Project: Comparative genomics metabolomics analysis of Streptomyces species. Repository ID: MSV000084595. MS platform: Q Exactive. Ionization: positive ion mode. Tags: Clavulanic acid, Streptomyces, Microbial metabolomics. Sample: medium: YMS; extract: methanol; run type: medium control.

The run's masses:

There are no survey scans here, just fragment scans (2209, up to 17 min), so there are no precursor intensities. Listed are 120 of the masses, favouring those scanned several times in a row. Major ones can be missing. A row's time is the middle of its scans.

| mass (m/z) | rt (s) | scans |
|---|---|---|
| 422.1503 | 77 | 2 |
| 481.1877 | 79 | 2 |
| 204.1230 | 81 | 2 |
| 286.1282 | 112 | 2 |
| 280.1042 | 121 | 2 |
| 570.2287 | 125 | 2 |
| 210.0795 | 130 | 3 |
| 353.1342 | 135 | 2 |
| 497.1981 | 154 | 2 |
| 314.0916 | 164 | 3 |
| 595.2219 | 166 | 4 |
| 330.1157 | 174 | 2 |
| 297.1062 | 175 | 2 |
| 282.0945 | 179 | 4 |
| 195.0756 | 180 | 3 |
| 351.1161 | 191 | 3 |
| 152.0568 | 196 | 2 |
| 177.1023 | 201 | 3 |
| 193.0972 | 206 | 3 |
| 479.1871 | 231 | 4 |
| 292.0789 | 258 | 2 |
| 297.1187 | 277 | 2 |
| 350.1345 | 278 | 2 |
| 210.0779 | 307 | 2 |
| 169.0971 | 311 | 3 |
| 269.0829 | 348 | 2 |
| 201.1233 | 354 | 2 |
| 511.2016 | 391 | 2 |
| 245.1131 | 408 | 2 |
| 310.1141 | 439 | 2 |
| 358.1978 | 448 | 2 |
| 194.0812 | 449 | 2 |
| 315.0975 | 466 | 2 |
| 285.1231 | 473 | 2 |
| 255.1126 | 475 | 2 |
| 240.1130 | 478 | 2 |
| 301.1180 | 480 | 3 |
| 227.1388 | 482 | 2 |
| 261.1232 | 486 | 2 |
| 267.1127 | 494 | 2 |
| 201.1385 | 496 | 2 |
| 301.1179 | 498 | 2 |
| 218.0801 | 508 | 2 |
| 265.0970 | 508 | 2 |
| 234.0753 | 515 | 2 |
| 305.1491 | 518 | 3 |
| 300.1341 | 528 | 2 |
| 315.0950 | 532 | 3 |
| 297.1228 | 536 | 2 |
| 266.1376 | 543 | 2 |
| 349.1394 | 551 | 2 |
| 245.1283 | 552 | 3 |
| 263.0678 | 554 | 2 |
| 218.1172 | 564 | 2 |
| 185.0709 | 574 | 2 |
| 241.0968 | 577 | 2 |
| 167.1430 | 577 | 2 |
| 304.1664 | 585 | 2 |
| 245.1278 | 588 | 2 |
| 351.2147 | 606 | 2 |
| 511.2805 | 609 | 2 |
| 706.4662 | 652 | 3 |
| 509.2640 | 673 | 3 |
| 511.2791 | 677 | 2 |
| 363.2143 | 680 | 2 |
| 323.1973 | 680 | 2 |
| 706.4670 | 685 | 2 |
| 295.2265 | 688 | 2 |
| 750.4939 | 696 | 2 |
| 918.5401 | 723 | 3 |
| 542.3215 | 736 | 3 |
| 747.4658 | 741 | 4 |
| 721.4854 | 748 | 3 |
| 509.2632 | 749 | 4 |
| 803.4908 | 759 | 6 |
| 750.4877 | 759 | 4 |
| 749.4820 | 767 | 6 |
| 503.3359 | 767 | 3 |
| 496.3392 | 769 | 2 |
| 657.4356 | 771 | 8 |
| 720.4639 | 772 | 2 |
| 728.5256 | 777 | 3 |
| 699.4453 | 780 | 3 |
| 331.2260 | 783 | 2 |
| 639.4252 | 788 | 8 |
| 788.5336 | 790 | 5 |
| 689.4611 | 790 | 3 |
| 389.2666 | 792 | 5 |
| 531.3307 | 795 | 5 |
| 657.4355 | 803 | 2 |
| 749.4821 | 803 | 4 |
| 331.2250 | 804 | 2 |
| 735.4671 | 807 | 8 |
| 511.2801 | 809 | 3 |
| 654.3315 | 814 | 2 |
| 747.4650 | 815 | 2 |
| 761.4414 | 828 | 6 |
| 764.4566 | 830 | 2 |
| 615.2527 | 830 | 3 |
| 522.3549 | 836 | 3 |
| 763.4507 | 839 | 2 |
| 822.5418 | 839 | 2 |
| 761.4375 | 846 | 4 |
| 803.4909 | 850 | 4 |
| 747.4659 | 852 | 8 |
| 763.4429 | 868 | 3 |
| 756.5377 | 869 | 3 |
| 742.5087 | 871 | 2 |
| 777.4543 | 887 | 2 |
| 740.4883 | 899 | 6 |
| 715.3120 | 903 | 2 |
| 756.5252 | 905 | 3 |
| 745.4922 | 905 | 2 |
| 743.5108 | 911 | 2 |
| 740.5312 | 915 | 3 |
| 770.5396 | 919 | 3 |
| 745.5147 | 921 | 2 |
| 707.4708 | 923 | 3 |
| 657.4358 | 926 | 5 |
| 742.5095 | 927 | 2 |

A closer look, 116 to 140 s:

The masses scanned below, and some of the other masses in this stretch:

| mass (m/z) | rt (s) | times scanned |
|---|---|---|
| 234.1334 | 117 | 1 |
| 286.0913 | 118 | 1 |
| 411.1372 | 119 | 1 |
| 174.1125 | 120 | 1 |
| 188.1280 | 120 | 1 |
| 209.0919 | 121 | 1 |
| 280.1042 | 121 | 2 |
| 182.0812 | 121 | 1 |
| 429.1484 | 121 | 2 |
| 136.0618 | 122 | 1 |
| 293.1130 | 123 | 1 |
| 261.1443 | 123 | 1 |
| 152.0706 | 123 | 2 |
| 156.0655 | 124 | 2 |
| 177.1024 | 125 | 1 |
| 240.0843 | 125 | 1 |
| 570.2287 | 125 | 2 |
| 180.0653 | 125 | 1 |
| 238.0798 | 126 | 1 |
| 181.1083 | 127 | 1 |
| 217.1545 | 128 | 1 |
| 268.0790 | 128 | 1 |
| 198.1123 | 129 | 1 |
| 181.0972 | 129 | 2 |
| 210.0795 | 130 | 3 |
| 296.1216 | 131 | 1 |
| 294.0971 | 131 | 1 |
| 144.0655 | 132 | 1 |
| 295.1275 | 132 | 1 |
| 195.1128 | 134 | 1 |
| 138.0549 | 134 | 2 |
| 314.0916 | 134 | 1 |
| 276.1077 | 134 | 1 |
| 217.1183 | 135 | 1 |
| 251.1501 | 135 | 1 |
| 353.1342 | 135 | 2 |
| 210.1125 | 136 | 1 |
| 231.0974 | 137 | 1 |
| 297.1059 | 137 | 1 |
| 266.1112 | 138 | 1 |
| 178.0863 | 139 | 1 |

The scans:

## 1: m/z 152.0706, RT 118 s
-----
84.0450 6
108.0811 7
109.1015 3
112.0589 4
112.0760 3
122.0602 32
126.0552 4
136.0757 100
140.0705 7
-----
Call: The ion is C8H10NO2+.

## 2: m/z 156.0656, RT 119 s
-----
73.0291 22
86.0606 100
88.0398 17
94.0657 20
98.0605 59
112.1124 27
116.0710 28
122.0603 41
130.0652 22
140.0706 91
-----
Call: The ion is C7H10NO3+. Confidence 1.00.
Peak formulas, by exact mass: m/z 98.0605 C5H8NO+ loss of C2H2O2 | m/z 94.0657 C6H8N+ loss of CH2O3 | m/z 88.0398 C3H6NO2+ loss of C4H4O | m/z 86.0606 C4H8NO+ loss of C3H2O2 | m/z 73.0291 C3H5O2+ loss of C4H5NO

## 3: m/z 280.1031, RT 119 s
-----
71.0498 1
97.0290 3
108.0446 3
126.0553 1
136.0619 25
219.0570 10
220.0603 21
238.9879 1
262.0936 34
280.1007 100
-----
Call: Formula candidates: C11H14N5O4+ 0.61. The first would be C11H13N5O4 as [M+H]+. If C11H14N5O4+: assigned ions: 262.0936 C11H12N5O3+, 136.0619 C5H6N5+, 126.0553 C6H8NO2+, 108.0446 C6H6NO+, 97.0290 C5H5O2+, 71.0498 C4H7O+. Neutral losses: H2O to 262.0936.

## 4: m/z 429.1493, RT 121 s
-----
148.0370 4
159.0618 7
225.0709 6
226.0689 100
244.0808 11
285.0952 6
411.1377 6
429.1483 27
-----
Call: Ion formula probably C17H22N6NaO6+. Another ion of the same compound would help confirm this. Confidence 0.69.
Peak formulas, by exact mass: m/z 429.1483 C17H22N6NaO6+ (precursor) | m/z 285.0952 C9H13N6O5+ loss of C8H9NaO | m/z 244.0808 C9H11N5NaO2+ loss of C8H11NO4 | m/z 226.0689 C8H13NNaO5+

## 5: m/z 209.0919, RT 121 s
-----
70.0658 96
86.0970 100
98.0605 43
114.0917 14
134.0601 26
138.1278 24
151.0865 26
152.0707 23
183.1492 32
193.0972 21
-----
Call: Ion formula probably C10H13N2O3+. Confidence 0.75.
Peak formulas, by exact mass: m/z 152.0707 C8H10NO2+ loss of C2H3NO | m/z 151.0865 C8H11N2O+ loss of C2H2O2 | m/z 134.0601 C8H8NO+ loss of C2H5NO2 | m/z 98.0605 C5H8NO+ loss of C5H5NO2 | m/z 70.0658 C4H8N+ loss of C6H5NO3

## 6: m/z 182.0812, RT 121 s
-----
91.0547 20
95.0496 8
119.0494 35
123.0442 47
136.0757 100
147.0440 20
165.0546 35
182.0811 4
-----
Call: The ion is C9H12NO3+. Confidence 1.00. Class: Carboxylic acids and derivatives.
Peak formulas, by exact mass: m/z 182.0811 C9H12NO3+ (precursor) | m/z 165.0546 C9H9O3+ loss of NH3 | m/z 147.0440 C9H7O2+ loss of H2O + NH3 | m/z 136.0757 C8H10NO+ loss of CH2O2 | m/z 123.0442 C7H7O2+ loss of C2H5NO | m/z 119.0494 C8H7O+ loss of CH5NO2 | m/z 95.0496 C6H7O+ loss of C3H5NO2 | m/z 91.0547 C7H7+ loss of C2H5NO3

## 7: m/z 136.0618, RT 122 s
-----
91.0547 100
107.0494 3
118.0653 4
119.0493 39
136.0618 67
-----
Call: The ion is C5H6N5+. Some main peaks are unassigned, so the spectrum may be mixed.

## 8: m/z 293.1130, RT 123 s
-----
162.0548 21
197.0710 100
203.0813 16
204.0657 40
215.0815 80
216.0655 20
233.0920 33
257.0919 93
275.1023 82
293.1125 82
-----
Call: The ion is C14H17N2O5+. Confidence 0.98.
Peak formulas, by exact mass: m/z 293.1125 C14H17N2O5+ (precursor) | m/z 275.1023 C14H15N2O4+ loss of H2O | m/z 257.0919 C14H13N2O3+ loss of 2 H2O | m/z 233.0920 C12H13N2O3+ loss of C2H4O2 | m/z 216.0655 C12H10NO3+ loss of C2H7NO2 | m/z 215.0815 C12H11N2O2+ loss of C2H6O3 | m/z 204.0657 C11H10NO3+ loss of C3H7NO2 | m/z 203.0813 C11H11N2O2+ loss of C3H6O3 | m/z 197.0710 C12H9N2O+ | m/z 162.0548 C9H8NO2+ loss of C5H9NO3

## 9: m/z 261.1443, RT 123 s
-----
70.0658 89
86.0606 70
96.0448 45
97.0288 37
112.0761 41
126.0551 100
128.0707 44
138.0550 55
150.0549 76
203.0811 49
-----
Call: C11H21N2O5+; most likely C11H20N2O5 as [M+H]+. No structure assigned. Confidence 0.76.
Peak formulas, by exact mass: m/z 150.0549 C8H8NO2+ | m/z 138.0550 C7H8NO2+ | m/z 128.0707 C6H10NO2+ loss of C5H11NO3 | m/z 126.0551 C6H8NO2+ loss of C5H13NO3 | m/z 112.0761 C6H10NO+ loss of C5H11NO4 | m/z 97.0288 C5H5O2+ loss of C6H16N2O3 | m/z 96.0448 C5H6NO+ loss of C6H15NO4 | m/z 86.0606 C4H8NO+ loss of C7H13NO4 | m/z 70.0658 C4H8N+ loss of C7H13NO5

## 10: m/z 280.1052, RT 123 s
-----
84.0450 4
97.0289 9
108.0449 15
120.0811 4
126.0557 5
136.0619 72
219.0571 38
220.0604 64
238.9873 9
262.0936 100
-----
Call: Low-mass fragments fit 136.0619 C5H6N5+, 108.0449 C6H6NO+, 97.0289 C5H5O2+.

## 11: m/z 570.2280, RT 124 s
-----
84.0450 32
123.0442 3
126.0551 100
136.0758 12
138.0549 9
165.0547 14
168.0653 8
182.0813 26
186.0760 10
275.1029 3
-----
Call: Ion formula probably C25H36N3O12+. Confidence 0.51.
Peak formulas, by exact mass: m/z 186.0760 C8H12NO4+ | m/z 182.0813 C9H12NO3+ | m/z 168.0653 C8H10NO3+ | m/z 165.0547 C9H9O3+ | m/z 138.0549 C7H8NO2+ | m/z 136.0758 C8H10NO+ | m/z 126.0551 C6H8NO2+ | m/z 84.0450 C4H6NO+

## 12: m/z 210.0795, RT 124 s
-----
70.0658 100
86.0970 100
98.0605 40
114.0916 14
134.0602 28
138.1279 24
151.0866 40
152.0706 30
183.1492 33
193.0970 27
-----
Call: Ion formula probably C7H16NO4S+. Confidence 0.53.
Peak formulas, by exact mass: m/z 114.0916 C6H12NO+ loss of CH4O3S | m/z 98.0605 C5H8NO+ | m/z 86.0970 C5H12N+ loss of C2H4O4S | m/z 70.0658 C4H8N+ loss of C3H8O4S
Possible structures for C7H15NO4S [M+H]+ (probability): 3[N-Morpholino]propane sulfonic acid, O=S(=O)(O)CCCN1CCOCC1, p=0.17 | not listed, p=0.83

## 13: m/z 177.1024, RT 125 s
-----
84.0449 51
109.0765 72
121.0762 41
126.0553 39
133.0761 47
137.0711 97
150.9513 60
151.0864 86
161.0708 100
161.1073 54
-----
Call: Ion formula probably C10H13N2O+. Another ion of the same compound would help confirm this. Confidence 0.58.
Peak formulas, by exact mass: m/z 161.0708 C9H9N2O+ loss of CH4 | m/z 151.0864 C8H11N2O+ loss of C2H2 | m/z 137.0711 C7H9N2O+ loss of C3H4 | m/z 133.0761 C8H9N2+ loss of C2H4O | m/z 121.0762 C7H9N2+ loss of C3H4O | m/z 109.0765 C6H9N2+ loss of C4H4O | m/z 84.0449 C4H6NO+ loss of C6H7N

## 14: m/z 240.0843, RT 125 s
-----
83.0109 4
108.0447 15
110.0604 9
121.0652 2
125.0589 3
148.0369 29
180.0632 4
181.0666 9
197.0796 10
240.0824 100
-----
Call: Neutral losses: HNCO to 197.0796, C2H4O2 to 180.0632. Low-mass fragments fit 110.0604 C6H8NO+.

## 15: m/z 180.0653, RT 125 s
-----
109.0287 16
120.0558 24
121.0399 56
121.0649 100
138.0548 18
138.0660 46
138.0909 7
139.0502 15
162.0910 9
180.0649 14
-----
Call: C9H10NO3+; most likely C9H9NO3 as [M+H]+. No structure assigned.

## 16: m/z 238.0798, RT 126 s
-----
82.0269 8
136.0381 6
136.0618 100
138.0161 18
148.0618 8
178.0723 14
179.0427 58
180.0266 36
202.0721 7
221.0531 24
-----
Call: The ion is C8H13N3NaO4+. Another ion of the same compound would help confirm this. Confidence 0.96.
Peak formulas, by exact mass: m/z 221.0531 C8H10N2NaO4+ loss of NH3 | m/z 180.0266 C6H7NNaO4+ loss of C2H6N2 | m/z 179.0427 C6H8N2NaO3+ loss of C2H5NO | m/z 138.0161 C4H5NNaO3+ loss of C4H8N2O | m/z 136.0381 C5H7NNaO2+ loss of C3H6N2O2 | m/z 82.0269 C2H5NNaO+ loss of C6H8N2O3

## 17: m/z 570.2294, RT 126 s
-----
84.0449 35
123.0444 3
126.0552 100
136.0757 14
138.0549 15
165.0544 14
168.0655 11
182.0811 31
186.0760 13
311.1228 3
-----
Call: Ion formula probably C25H36N3O12+. Confidence 0.51.
Peak formulas, by exact mass: m/z 186.0760 C8H12NO4+ | m/z 182.0811 C9H12NO3+ | m/z 168.0655 C8H10NO3+ | m/z 165.0544 C9H9O3+ | m/z 138.0549 C7H8NO2+ | m/z 136.0757 C8H10NO+ | m/z 126.0552 C6H8NO2+ | m/z 84.0449 C4H6NO+

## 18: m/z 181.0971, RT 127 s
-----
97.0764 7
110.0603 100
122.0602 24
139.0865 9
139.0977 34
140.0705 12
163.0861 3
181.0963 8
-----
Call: The ion is C9H13N2O2+. Confidence 0.99.
Peak formulas, by exact mass: m/z 181.0963 C9H13N2O2+ (precursor) | m/z 140.0705 C7H10NO2+ loss of C2H3N | m/z 139.0865 C7H11N2O+ loss of C2H2O | m/z 122.0602 C7H8NO+ loss of C2H5NO | m/z 110.0603 C6H8NO+ loss of C3H5NO | m/z 97.0764 C5H9N2+ loss of C4H4O2

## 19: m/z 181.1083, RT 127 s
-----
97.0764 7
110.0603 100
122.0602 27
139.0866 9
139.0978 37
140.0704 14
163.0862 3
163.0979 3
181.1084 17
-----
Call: The ion is C8H13N4O+. Confidence 0.96.
Peak formulas, by exact mass: m/z 181.1084 C8H13N4O+ (precursor) | m/z 140.0704 C5H8N4O+• | m/z 139.0978 C6H11N4+ loss of C2H2O | m/z 139.0866 C7H11N2O+ loss of CH2N2 | m/z 122.0602 C7H8NO+ loss of CH5N3 | m/z 110.0603 C6H8NO+ loss of C2H5N3 | m/z 97.0764 C5H9N2+ loss of C3H4N2O

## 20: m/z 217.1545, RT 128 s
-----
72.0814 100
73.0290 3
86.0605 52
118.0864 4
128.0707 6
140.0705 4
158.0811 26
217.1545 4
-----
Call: C10H21N2O3+; most likely C10H20N2O3 as [M+H]+. No structure assigned. Confidence 0.97. Class: Carboxylic acids and derivatives.
Peak formulas, by exact mass: m/z 217.1545 C10H21N2O3+ (precursor) | m/z 158.0811 C7H12NO3+ loss of C3H9N | m/z 140.0705 C7H10NO2+ | m/z 128.0707 C6H10NO2+ loss of C4H11NO | m/z 118.0864 C5H12NO2+ loss of C5H9NO | m/z 86.0605 C4H8NO+ loss of C6H13NO2 | m/z 72.0814 C4H10N+ loss of C6H11NO3

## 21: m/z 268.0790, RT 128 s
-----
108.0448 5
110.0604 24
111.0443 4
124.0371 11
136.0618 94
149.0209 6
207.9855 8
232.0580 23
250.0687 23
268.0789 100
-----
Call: Ion formula probably C10H15NNaO6+. Another ion of the same compound would help confirm this.

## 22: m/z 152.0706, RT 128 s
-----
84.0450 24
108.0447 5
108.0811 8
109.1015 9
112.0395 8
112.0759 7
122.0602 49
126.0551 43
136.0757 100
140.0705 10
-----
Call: The ion is C8H10NO2+. Confidence 0.99.
Peak formulas, by exact mass: m/z 126.0551 C6H8NO2+ loss of C2H2 | m/z 122.0602 C7H8NO+ loss of CH2O | m/z 112.0395 C5H6NO2+ loss of C3H4 | m/z 108.0811 C7H10N+ loss of CO2 | m/z 108.0447 C6H6NO+ loss of C2H4O | m/z 84.0450 C4H6NO+ loss of C4H4O

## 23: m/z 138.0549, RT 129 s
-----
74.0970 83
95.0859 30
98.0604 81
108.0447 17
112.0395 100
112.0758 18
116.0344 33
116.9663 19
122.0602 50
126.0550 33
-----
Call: The ion is C7H8NO2+. Confidence 0.94.
Peak formulas, by exact mass: m/z 112.0395 C5H6NO2+ loss of C2H2 | m/z 108.0447 C6H6NO+ loss of CH2O

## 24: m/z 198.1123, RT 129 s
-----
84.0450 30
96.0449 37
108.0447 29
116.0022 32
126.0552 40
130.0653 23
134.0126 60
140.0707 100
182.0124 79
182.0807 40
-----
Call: C10H16NO3+; most likely C10H15NO3 as [M+H]+. No structure assigned. Confidence 0.81.
Peak formulas, by exact mass: m/z 182.0807 C9H12NO3+ loss of CH4 | m/z 140.0707 C7H10NO2+ loss of C3H6O | m/z 130.0653 C9H8N+ | m/z 126.0552 C6H8NO2+ loss of C4H8O | m/z 108.0447 C6H6NO+ loss of C4H10O2 | m/z 96.0449 C5H6NO+ loss of C5H10O2 | m/z 84.0450 C4H6NO+ loss of C6H10O2

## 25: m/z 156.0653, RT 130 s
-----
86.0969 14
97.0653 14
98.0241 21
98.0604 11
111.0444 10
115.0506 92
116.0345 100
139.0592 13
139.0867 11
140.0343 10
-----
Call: C7H10NO3+; most likely C7H9NO3 as [M+H]+. No structure assigned. Confidence 0.91.
Peak formulas, by exact mass: m/z 140.0343 C6H6NO3+ loss of CH4 | m/z 116.0345 C4H6NO3+ loss of C3H4 | m/z 111.0444 C6H7O2+ loss of CH3NO | m/z 98.0604 C5H8NO+ loss of C2H2O2 | m/z 98.0241 C4H4NO2+ loss of C3H6O | m/z 97.0653 C6H9O+ loss of CHNO2

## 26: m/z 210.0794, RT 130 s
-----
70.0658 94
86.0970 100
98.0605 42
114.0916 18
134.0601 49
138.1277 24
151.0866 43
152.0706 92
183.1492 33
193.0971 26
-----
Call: Ion formula probably C7H16NO4S+.

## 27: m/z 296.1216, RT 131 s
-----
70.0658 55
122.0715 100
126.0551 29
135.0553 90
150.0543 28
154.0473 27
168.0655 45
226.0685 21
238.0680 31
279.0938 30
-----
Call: Low-mass fragments fit 168.0655 C8H10NO3+, 126.0551 C6H8NO2+, 122.0715 C6H8N3+.

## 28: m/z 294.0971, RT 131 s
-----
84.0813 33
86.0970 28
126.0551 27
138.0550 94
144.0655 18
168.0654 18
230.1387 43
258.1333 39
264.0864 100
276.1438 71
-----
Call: Ion formula probably C14H16NO6+. Confidence 0.82.
Peak formulas, by exact mass: m/z 264.0864 C13H14NO5+ loss of CH2O | m/z 168.0654 C8H10NO3+ loss of C6H6O3 | m/z 144.0655 C6H10NO3+ loss of C8H6O3 | m/z 138.0550 C7H8NO2+ loss of C7H8O4 | m/z 126.0551 C6H8NO2+ loss of C8H8O4 | m/z 84.0813 C5H10N+

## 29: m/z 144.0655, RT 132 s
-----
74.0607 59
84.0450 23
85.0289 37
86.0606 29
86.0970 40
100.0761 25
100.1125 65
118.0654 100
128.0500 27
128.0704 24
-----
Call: Ion formula probably C6H10NO3+. Some main peaks are unassigned, so the spectrum may be mixed.

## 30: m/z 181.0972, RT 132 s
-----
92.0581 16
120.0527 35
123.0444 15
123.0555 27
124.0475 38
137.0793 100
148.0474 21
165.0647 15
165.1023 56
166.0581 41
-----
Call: Ion formula probably C9H13N2O2+. Some main peaks are unassigned, so the spectrum may be mixed.

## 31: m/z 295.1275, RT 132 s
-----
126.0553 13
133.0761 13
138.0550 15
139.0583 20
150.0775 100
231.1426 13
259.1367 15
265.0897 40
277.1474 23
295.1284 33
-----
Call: Neutral losses: C6H10O5 to 133.0761. Low-mass fragments fit 150.0775 C6H8N5+, 138.0550 C7H8NO2+, 133.0761 C8H9N2+, 126.0553 C6H8NO2+.

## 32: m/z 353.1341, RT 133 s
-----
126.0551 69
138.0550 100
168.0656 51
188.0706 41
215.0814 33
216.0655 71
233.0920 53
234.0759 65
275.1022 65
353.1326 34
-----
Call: Ion formula probably C16H21N2O7+. Confidence 0.79.
Peak formulas, by exact mass: m/z 353.1326 C16H21N2O7+ (precursor) | m/z 275.1022 C14H15N2O4+ loss of C2H6O3 | m/z 234.0759 C12H12NO4+ loss of C4H9NO3 | m/z 233.0920 C12H13N2O3+ loss of C4H8O4 | m/z 216.0655 C12H10NO3+ loss of C4H11NO4 | m/z 215.0814 C12H11N2O2+ loss of C4H10O5 | m/z 188.0706 C11H10NO2+ loss of C5H11NO5 | m/z 168.0656 C8H10NO3+ loss of C8H11NO4 | m/z 138.0550 C7H8NO2+ | m/z 126.0551 C6H8NO2+

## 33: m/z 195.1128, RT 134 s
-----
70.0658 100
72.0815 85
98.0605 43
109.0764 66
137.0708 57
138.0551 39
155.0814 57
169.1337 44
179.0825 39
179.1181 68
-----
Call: The ion is C10H15N2O2+. Confidence 0.94.
Peak formulas, by exact mass: m/z 179.0825 C9H11N2O2+ loss of CH4 | m/z 155.0814 C7H11N2O2+ loss of C3H4 | m/z 138.0551 C7H8NO2+ loss of C3H7N | m/z 137.0708 C7H9N2O+ loss of C3H6O | m/z 109.0764 C6H9N2+ loss of C4H6O2 | m/z 98.0605 C5H8NO+ loss of C5H7NO | m/z 72.0815 C4H10N+ loss of C6H5NO2 | m/z 70.0658 C4H8N+ loss of C6H7NO2

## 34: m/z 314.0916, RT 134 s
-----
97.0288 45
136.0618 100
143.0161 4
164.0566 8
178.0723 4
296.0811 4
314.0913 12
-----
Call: Level 2: 5'-Deoxy-5'-(methylsulfinyl)adenosine | C11H15N5O4S | [M+H]+ | CS(=O)CC1OC(n2cnc3c(N)ncnc32)C(O)C1O No standard was run, so an isomer is possible. Class: 5'-deoxyribonucleosides.
Peak formulas, by exact mass: m/z 314.0913 C11H16N5O4S+ (precursor) | m/z 178.0723 C7H8N5O+ loss of C4H8O3S | m/z 164.0566 C6H6N5O+ loss of C5H10O3S | m/z 143.0161 C6H7O2S+ loss of C5H9N5O2 | m/z 136.0618 C5H6N5+ protonated adenine | m/z 97.0288 C5H5O2+

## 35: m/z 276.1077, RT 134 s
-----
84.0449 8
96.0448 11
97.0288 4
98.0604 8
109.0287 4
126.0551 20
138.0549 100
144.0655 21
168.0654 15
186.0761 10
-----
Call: The ion is C11H18NO7+. Confidence 1.00. Class: Organooxygen compounds.
Peak formulas, by exact mass: m/z 186.0761 C8H12NO4+ loss of C3H6O3 | m/z 168.0654 C8H10NO3+ loss of C3H8O4 | m/z 144.0655 C6H10NO3+ loss of C5H8O4 | m/z 138.0549 C7H8NO2+ loss of C4H10O5 | m/z 126.0551 C6H8NO2+ loss of C5H10O5 | m/z 98.0604 C5H8NO+ loss of C6H10O6 | m/z 96.0448 C5H6NO+ loss of C6H12O6 | m/z 84.0449 C4H6NO+ loss of C7H12O6

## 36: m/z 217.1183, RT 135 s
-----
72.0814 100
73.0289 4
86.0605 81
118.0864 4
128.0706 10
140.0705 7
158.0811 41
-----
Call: C9H17N2O4+; most likely C9H16N2O4 as [M+H]+. No structure assigned. Confidence 0.87. Class: Carboxylic acids and derivatives.
Peak formulas, by exact mass: m/z 158.0811 C7H12NO3+ loss of C2H5NO | m/z 140.0705 C7H10NO2+ loss of C2H7NO2 | m/z 128.0706 C6H10NO2+ loss of C3H7NO2 | m/z 118.0864 C5H12NO2+ loss of C4H5NO2 | m/z 86.0605 C4H8NO+ loss of C5H9NO3 | m/z 73.0289 C3H5O2+ loss of C6H12N2O2 | m/z 72.0814 C4H10N+ loss of C5H7NO4
Possible structures for C9H16N2O4 [M+H]+ (probability): CC(=O)NCCCC(=O)NC(C)C(=O)O (in silico), p=0.16 | not listed, p=0.84

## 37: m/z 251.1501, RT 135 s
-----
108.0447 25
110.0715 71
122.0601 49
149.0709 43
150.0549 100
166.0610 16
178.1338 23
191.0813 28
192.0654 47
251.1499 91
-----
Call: Ion formula probably C12H19N4O2+. Confidence 0.63.
Peak formulas, by exact mass: m/z 251.1499 C12H19N4O2+ (precursor) | m/z 191.0813 C10H11N2O2+ loss of C2H8N2 | m/z 178.1338 C10H16N3+ loss of C2H3NO2 | m/z 166.0610 C7H8N3O2+ loss of C5H11N | m/z 150.0549 C8H8NO2+ loss of C4H11N3 | m/z 149.0709 C8H9N2O+ loss of C4H10N2O | m/z 122.0601 C7H8NO+ loss of C5H11N3O | m/z 110.0715 C5H8N3+ loss of C7H11NO2 | m/z 108.0447 C6H6NO+ loss of C6H13N3O

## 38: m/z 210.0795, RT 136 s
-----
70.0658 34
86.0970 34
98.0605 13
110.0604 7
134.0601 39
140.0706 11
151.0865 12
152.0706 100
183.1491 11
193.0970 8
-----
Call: Ion formula probably C7H16NO4S+. A better scan would help confirm this.

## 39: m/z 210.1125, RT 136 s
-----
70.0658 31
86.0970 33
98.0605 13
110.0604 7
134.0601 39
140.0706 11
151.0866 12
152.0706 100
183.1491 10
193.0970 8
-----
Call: C11H16NO3+; most likely C11H15NO3 as [M+H]+. No structure assigned. Confidence 0.83.
Peak formulas, by exact mass: m/z 152.0706 C8H10NO2+ loss of C3H6O | m/z 140.0706 C7H10NO2+ loss of C4H6O | m/z 134.0601 C8H8NO+ loss of C3H8O2 | m/z 110.0604 C6H8NO+ loss of C5H8O2 | m/z 98.0605 C5H8NO+ loss of C6H8O2 | m/z 86.0970 C5H12N+ loss of C6H4O3 | m/z 70.0658 C4H8N+ loss of C7H8O3

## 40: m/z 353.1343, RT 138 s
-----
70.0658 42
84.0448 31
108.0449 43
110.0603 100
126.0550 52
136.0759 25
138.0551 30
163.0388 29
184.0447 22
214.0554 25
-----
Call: Ion formula probably C16H21N2O7+. Confidence 0.56.
Peak formulas, by exact mass: m/z 184.0447 C4H10NO7+ loss of C12H11N | m/z 163.0388 C9H7O3+ loss of C7H14N2O4 | m/z 138.0551 C7H8NO2+ | m/z 136.0759 C8H10NO+ | m/z 126.0550 C6H8NO2+ | m/z 110.0603 C6H8NO+ | m/z 108.0449 C6H6NO+ | m/z 84.0448 C4H6NO+ | m/z 70.0658 C4H8N+
Possible structures for C16H20N2O7 [M+H]+ (probability): CC(=O)NC1C(O)C(O)C(CO)OC1n1c(=O)oc2ccc(C)cc21, p=0.19 | CC(=O)NC1C(Oc2nc3cc(C)ccc3o2)OC(CO)C(O)C1O, p=0.04 | not listed, p=0.77

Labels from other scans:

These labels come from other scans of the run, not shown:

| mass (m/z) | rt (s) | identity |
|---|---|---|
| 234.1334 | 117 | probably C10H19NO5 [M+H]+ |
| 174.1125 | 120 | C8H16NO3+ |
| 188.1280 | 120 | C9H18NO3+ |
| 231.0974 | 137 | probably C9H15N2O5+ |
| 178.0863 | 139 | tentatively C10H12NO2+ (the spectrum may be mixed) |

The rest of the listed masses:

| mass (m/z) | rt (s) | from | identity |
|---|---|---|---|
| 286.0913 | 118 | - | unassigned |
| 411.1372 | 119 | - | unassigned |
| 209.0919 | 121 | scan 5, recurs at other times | tentatively C10H13N2O3+ (perhaps background, or a peak's tail) |
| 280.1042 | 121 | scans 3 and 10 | unassigned |
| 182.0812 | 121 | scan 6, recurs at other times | C9H12NO3+ (perhaps background, or a peak's tail) |
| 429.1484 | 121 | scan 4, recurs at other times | tentatively C17H22N6NaO6+ (perhaps background, or a peak's tail) |
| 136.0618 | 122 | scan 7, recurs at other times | probably C5H6N5+ (the spectrum may be mixed) (perhaps background, or a peak's tail) |
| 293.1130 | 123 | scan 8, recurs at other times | C14H17N2O5+ (perhaps background, or a peak's tail) |
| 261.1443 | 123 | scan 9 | probably C11H20N2O5 [M+H]+ |
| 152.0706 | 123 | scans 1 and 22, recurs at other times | probably C8H10NO2+ (perhaps background, or a peak's tail) |
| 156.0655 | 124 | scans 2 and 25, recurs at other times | probably C7H9NO3 [M+H]+ (perhaps background, or a peak's tail) |
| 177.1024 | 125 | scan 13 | tentatively C10H13N2O+ |
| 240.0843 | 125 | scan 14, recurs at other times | unassigned (perhaps background, or a peak's tail) |
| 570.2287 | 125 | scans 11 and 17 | tentatively C25H36N3O12+ |
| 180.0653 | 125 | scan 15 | probably C9H9NO3 [M+H]+ |
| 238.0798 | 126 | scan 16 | probably C8H13N3NaO4+ |
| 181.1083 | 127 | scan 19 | C8H13N4O+ |
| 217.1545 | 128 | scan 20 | probably C10H20N2O3 [M+H]+ |
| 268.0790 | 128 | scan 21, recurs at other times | tentatively C10H15NNaO6+ (perhaps background, or a peak's tail) |
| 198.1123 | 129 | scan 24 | probably C10H15NO3 [M+H]+ |
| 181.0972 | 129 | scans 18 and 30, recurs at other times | C9H13N2O2+ (perhaps background, or a peak's tail) |
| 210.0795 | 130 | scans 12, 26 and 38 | tentatively C7H16NO4S+ |
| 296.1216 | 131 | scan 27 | unassigned |
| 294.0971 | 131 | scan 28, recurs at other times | tentatively C14H16NO6+ (perhaps background, or a peak's tail) |
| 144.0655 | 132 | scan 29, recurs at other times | tentatively C6H10NO3+ (the spectrum may be mixed) (perhaps background, or a peak's tail) |
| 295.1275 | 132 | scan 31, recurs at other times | unassigned (perhaps background, or a peak's tail) |
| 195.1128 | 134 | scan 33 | C10H15N2O2+ |
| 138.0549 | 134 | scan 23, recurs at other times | C7H8NO2+ (perhaps background, or a peak's tail) |
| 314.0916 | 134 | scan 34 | putatively 5'-Deoxy-5'-(methylsulfinyl)adenosine, C11H15N5O4S [M+H]+ |
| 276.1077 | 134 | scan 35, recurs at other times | C11H18NO7+ (perhaps background, or a peak's tail) |
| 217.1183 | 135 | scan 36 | probably C9H16N2O4 [M+H]+ |
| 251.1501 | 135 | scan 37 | tentatively C12H19N4O2+ |
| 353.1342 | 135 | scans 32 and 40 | tentatively C16H21N2O7+ |
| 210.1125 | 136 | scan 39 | probably C11H15NO3 [M+H]+ |
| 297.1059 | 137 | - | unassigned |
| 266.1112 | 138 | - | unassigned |